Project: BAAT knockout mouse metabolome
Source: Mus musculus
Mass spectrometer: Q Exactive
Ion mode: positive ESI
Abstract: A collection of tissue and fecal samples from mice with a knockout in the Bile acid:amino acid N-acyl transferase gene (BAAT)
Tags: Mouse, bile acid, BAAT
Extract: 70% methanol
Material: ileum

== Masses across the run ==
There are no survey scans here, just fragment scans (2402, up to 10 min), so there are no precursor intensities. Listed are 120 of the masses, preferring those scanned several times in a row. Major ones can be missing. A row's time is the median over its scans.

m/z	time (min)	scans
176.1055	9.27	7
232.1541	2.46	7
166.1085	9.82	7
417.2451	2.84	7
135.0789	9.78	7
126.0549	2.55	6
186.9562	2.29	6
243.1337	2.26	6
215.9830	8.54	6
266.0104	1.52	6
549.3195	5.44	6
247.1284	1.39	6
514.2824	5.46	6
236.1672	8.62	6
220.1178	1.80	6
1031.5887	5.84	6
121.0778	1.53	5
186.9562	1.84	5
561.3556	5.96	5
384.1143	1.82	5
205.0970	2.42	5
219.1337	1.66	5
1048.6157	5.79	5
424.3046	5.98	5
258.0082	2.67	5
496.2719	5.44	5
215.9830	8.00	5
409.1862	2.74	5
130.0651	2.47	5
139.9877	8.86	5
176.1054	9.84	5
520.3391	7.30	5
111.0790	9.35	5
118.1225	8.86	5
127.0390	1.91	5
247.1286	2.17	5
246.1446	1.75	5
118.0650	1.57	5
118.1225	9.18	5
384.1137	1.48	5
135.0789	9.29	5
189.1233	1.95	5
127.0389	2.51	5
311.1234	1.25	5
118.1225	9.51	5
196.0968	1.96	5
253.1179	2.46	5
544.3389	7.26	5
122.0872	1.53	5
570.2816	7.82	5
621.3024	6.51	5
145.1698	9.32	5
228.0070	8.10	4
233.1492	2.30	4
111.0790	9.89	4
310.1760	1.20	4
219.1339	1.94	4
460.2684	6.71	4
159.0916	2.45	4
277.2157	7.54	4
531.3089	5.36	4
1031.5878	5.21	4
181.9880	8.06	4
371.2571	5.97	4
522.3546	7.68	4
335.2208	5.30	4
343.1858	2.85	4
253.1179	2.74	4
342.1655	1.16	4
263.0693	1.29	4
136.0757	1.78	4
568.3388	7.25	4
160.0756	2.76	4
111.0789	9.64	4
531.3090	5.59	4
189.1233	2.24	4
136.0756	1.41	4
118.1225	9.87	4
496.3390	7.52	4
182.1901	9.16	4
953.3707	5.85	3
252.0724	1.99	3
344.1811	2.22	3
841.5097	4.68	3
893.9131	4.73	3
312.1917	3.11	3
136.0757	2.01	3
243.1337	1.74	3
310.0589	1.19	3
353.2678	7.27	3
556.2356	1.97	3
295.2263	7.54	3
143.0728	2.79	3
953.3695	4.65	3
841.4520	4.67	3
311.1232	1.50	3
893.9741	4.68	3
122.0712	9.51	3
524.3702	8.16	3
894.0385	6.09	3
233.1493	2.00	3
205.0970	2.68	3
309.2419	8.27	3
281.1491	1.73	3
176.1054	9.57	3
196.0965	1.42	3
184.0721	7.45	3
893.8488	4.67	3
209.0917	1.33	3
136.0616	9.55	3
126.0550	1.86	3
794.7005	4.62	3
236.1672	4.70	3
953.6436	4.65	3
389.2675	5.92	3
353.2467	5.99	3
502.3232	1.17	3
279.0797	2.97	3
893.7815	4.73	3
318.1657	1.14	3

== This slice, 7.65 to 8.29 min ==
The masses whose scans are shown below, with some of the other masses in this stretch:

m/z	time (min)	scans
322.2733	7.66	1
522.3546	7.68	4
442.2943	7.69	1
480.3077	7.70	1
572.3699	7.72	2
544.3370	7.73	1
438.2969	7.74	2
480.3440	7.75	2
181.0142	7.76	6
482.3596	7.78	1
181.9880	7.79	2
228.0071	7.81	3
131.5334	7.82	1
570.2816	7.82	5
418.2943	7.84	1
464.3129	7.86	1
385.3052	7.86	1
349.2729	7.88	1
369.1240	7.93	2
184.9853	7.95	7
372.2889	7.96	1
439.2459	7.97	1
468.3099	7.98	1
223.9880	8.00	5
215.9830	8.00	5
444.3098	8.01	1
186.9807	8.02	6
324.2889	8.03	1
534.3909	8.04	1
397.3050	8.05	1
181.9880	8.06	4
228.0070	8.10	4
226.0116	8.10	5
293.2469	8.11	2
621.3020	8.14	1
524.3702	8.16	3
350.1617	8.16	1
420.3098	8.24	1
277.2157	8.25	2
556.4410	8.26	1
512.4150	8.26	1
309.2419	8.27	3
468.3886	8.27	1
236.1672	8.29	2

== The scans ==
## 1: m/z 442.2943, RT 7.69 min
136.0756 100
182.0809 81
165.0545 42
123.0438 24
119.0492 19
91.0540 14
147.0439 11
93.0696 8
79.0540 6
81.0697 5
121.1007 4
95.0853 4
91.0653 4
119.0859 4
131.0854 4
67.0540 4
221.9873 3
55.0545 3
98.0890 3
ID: Likely the lipid FA 18:3 amide of tyrosine (C27H39NO4, [M+H]+).
Peaks:
- 79.0540 C6H7+
- 81.0697 C6H9+
- 91.0540 C7H7+
- 93.0696 C7H9+
- 95.0853 C7H11+
- 119.0492 C8H7O+
- 119.0859 C9H11+
- 121.1007 C9H13+
- 123.0438 C7H7O2+
- 136.0756 C8H10NO+
- 147.0439 C9H7O2+
- 165.0545 C9H9O3+
- 182.0809 C9H12NO3+

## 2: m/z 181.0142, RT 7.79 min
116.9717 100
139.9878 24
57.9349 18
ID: Likely inorganic or metal-containing ion.

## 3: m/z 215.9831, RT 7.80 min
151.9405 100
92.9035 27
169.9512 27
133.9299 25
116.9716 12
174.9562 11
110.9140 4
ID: Likely inorganic or metal-containing ion.

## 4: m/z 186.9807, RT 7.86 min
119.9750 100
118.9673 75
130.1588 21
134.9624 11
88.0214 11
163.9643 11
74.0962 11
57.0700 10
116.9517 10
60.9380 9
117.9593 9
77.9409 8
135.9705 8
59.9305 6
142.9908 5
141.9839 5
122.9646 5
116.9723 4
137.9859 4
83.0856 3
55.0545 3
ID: Likely inorganic or metal-containing ion.

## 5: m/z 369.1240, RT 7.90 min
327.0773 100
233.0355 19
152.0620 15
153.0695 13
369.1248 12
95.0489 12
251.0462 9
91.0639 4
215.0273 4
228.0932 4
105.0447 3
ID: Tentatively diphenyl (4-propan-2-ylphenyl) phosphate, CC(C)c1ccc(OP(=O)(Oc2ccccc2)Oc2ccccc2)cc1 or a related isomer (C21H21O4P, [M+H]+).
Peaks:
- 95.0489 C6H7O+
- 152.0620 C12H8+•
- 153.0695 C12H9+
- 233.0355 C12H10O3P+
- 251.0462 C12H12O4P+
- 327.0773 C18H16O4P+ (loss of C3H6)
- 369.1248 C21H22O4P+ (precursor)

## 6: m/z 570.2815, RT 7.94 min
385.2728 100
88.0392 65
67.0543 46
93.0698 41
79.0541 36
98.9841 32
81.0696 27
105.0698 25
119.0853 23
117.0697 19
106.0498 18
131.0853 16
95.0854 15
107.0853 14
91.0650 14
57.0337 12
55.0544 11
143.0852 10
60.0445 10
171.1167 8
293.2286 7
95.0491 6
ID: Likely the lipid LPS 22:6 (C28H44NO9P, [M+H]+).
Peaks:
- 55.0544 C4H7+
- 57.0337 C3H5O+
- 60.0445 C2H6NO+
- 67.0543 C5H7+
- 79.0541 C6H7+
- 81.0696 C6H9+
- 88.0392 C3H6NO2+
- 93.0698 C7H9+
- 95.0491 C6H7O+
- 95.0854 C7H11+
- 98.9841 H4O4P+
- 105.0698 C8H9+
- 106.0498 C3H8NO3+
- 107.0853 C8H11+
- 117.0697 C9H9+
- 119.0853 C9H11+
- 131.0853 C10H11+
- 143.0852 C11H11+
- 171.1167 C13H15+
- 385.2728 C25H37O3+

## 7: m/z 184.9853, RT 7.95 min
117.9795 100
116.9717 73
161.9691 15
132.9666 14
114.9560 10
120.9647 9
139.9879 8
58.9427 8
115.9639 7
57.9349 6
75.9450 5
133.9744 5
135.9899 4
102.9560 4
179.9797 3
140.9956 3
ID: Likely inorganic or metal-containing ion.

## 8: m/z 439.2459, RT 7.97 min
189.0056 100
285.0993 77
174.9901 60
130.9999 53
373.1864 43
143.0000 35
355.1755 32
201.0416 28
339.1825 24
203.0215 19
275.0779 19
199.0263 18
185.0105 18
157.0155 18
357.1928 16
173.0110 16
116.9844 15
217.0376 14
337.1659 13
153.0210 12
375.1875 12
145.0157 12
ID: Tentative composition C20H40O8P+. A better scan would help confirm this. Some main peaks are unassigned, so the spectrum may be mixed.

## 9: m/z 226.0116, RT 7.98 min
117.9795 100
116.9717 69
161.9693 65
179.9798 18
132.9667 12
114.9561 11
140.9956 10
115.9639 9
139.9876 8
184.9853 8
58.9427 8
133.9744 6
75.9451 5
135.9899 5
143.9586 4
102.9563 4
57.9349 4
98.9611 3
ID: Likely inorganic or metal-containing ion.

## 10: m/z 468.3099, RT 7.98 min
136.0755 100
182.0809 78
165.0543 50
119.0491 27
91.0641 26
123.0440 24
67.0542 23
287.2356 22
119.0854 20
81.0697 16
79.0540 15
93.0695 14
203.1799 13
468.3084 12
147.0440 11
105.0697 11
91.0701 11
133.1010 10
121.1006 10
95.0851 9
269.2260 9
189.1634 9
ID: Tentatively the lipid FA 20:4 amide of tyrosine (C29H41NO4, [M+H]+).
Peaks:
- 67.0542 C5H7+
- 79.0540 C6H7+
- 81.0697 C6H9+
- 93.0695 C7H9+
- 95.0851 C7H11+
- 105.0697 C8H9+
- 119.0491 C8H7O+
- 119.0854 C9H11+
- 121.1006 C9H13+
- 123.0440 C7H7O2+
- 133.1010 C10H13+
- 136.0755 C8H10NO+
- 147.0440 C9H7O2+
- 165.0543 C9H9O3+
- 182.0809 C9H12NO3+
- 189.1634 C14H21+
- 203.1799 C15H23+
- 269.2260 C20H29+
- 287.2356 C20H31O+
- 468.3084 C29H42NO4+ (precursor)

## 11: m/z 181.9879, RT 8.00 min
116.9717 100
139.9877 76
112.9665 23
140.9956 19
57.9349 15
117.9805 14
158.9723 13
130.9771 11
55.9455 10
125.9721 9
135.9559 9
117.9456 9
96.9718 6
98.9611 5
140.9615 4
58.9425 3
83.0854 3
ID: Likely inorganic or metal-containing ion.

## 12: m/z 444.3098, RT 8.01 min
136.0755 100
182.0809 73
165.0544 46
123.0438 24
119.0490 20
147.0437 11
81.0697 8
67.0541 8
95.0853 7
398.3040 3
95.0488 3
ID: Tentatively the lipid FA 18:2 amide of tyrosine (C27H41NO4, [M+H]+).
Peaks:
- 67.0541 C5H7+
- 81.0697 C6H9+
- 95.0853 C7H11+
- 119.0490 C8H7O+
- 123.0438 C7H7O2+
- 136.0755 C8H10NO+
- 147.0437 C9H7O2+
- 165.0544 C9H9O3+
- 182.0809 C9H12NO3+

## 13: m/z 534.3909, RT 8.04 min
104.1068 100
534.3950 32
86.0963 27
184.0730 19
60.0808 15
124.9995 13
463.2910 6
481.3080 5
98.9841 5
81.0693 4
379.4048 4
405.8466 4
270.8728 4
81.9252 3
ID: Likely the lipid LPC O-20:2 (C28H56NO6P, [M+H]+).
Peaks:
- 60.0808 C3H10N+
- 81.0693 C6H9+
- 86.0963 C5H12N+
- 98.9841 H4O4P+
- 104.1068 C5H14NO+
- 124.9995 C2H6O4P+
- 184.0730 C5H15NO4P+
- 534.3950 C28H57NO6P+ (precursor)

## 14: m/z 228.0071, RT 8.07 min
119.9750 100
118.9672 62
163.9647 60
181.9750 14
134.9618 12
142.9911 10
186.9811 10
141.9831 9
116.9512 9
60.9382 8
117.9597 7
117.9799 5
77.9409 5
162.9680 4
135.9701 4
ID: Likely inorganic or metal-containing ion.

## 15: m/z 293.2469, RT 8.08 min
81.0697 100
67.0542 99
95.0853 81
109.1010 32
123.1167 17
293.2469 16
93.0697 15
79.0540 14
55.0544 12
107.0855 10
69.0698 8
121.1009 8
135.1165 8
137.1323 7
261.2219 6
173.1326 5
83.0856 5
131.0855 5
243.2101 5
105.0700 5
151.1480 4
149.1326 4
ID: Tentatively the lipid FA 18:3 methyl ester (C19H32O2, [M+H]+).
Peaks:
- 55.0544 C4H7+
- 67.0542 C5H7+
- 69.0698 C5H9+
- 79.0540 C6H7+
- 81.0697 C6H9+
- 83.0856 C6H11+
- 93.0697 C7H9+
- 95.0853 C7H11+
- 105.0700 C8H9+
- 107.0855 C8H11+
- 109.1010 C8H13+
- 121.1009 C9H13+
- 123.1167 C9H15+
- 131.0855 C10H11+
- 135.1165 C10H15+
- 137.1323 C10H17+
- 149.1326 C11H17+
- 151.1480 C11H19+
- 243.2101 C18H27+
- 261.2219 C18H29O+ (loss of CH4O)
- 293.2469 C19H33O2+ (precursor)

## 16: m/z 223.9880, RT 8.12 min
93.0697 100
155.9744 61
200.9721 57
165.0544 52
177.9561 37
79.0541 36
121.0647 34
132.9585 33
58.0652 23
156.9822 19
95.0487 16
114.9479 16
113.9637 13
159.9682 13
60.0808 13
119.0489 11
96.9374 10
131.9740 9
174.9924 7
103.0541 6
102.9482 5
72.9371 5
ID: Likely inorganic or metal-containing ion.

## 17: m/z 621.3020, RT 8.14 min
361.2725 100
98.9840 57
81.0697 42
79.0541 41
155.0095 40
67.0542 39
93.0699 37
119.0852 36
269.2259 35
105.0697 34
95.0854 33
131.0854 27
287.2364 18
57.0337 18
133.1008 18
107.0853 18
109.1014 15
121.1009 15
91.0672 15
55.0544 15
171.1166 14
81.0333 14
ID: Likely the lipid LPI 20:4 (C29H49O12P, [M+H]+).
Peaks:
- 55.0544 C4H7+
- 57.0337 C3H5O+
- 67.0542 C5H7+
- 79.0541 C6H7+
- 81.0333 C5H5O+
- 81.0697 C6H9+
- 93.0699 C7H9+
- 95.0854 C7H11+
- 98.9840 H4O4P+
- 105.0697 C8H9+
- 107.0853 C8H11+
- 109.1014 C8H13+
- 119.0852 C9H11+
- 121.1009 C9H13+
- 131.0854 C10H11+
- 133.1008 C10H13+
- 155.0095 C3H8O5P+
- 171.1166 C13H15+
- 269.2259 C20H29+
- 287.2364 C20H31O+
- 361.2725 C23H37O3+

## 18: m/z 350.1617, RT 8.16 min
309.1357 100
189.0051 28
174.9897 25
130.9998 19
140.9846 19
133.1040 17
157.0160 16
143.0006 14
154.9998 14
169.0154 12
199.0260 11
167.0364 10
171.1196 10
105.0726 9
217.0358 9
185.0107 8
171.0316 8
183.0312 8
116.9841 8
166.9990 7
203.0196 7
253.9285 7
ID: Ranked ion formulas (unconfirmed): C17H25N3O3P+, score 0.12.

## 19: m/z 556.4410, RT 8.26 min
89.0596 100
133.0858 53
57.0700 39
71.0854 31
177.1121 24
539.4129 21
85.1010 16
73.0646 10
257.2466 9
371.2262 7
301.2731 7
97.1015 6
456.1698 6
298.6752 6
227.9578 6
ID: [M+NH4]+ of C28H58O9; probably Octaethylene glycol monododecyl ether, CCCCCCCCCCCCOCCOCCOCCOCCOCCOCCOCCOCCO or a near isomer.
Peaks:
- 57.0700 C4H9+
- 71.0854 C5H11+
- 73.0646 C4H9O+
- 85.1010 C6H13+
- 89.0596 C4H9O2+
- 97.1015 C7H13+
- 133.0858 C6H13O3+
- 177.1121 C8H17O4+
- 257.2466 C16H33O2+
- 301.2731 C18H37O3+
- 371.2262 C16H35O9+
- 539.4129 C28H59O9+ (loss of NH3)

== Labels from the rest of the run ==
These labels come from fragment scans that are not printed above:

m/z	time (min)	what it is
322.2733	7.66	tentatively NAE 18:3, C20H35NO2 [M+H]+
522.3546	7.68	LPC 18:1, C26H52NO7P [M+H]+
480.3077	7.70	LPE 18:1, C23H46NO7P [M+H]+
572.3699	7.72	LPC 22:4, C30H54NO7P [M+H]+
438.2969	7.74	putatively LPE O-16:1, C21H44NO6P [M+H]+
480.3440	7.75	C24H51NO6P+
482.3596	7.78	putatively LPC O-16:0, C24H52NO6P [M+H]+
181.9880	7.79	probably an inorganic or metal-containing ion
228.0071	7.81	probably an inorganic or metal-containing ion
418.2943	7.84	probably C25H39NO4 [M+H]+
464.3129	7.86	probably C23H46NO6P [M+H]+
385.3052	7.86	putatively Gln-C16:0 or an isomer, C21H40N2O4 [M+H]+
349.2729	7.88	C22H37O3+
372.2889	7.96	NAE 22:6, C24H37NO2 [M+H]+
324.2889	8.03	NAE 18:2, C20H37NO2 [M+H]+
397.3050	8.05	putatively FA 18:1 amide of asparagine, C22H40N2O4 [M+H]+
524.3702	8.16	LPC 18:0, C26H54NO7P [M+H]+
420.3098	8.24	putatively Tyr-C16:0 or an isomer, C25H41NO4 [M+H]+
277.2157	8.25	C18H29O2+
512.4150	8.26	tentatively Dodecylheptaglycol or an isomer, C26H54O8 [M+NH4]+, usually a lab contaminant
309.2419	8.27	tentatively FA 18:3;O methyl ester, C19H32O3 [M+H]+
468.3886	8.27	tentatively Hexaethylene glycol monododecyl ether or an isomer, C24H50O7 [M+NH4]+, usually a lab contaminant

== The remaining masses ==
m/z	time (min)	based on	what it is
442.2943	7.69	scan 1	likely FA 18:3 amide of tyrosine, C27H39NO4 [M+H]+
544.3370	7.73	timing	probably [M+Na]+ of the molecule that gives 522.3546 (LPC 18:1)
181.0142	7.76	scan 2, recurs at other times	probably an inorganic or metal-containing ion (perhaps background, or a peak's tail)
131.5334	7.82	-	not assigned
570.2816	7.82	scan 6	likely LPS 22:6, C28H44NO9P [M+H]+
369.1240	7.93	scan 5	tentatively diphenyl (4-propan-2-ylphenyl) phosphate or an isomer, C21H21O4P [M+H]+, usually a lab contaminant
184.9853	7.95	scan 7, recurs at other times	probably an inorganic or metal-containing ion (perhaps background, or a peak's tail)
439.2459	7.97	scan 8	tentatively C20H40O8P+ (the spectrum may be mixed)
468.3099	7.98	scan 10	tentatively FA 20:4 amide of tyrosine, C29H41NO4 [M+H]+
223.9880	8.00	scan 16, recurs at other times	probably an inorganic or metal-containing ion (perhaps background, or a peak's tail)
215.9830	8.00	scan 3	probably an inorganic or metal-containing ion
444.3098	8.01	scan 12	tentatively FA 18:2 amide of tyrosine, C27H41NO4 [M+H]+
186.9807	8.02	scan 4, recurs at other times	probably an inorganic or metal-containing ion (perhaps background, or a peak's tail)
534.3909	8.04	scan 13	likely LPC O-20:2, C28H56NO6P [M+H]+
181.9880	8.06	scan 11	probably an inorganic or metal-containing ion
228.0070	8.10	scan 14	probably an inorganic or metal-containing ion
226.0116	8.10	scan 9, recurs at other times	probably an inorganic or metal-containing ion (perhaps background, or a peak's tail)
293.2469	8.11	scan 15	tentatively FA 18:3 methyl ester, C19H32O2 [M+H]+
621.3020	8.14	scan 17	likely LPI 20:4, C29H49O12P [M+H]+
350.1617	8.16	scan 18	not assigned
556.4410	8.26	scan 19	likely Octaethylene glycol monododecyl ether or an isomer, C28H58O9 [M+NH4]+, usually a lab contaminant
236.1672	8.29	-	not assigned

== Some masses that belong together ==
- At 7.68 min, 2 masses probably come from one molecule, LPC 18:1 (C26H52NO7P): 522.3546 [M+H]+ and 544.3370 [M+Na]+.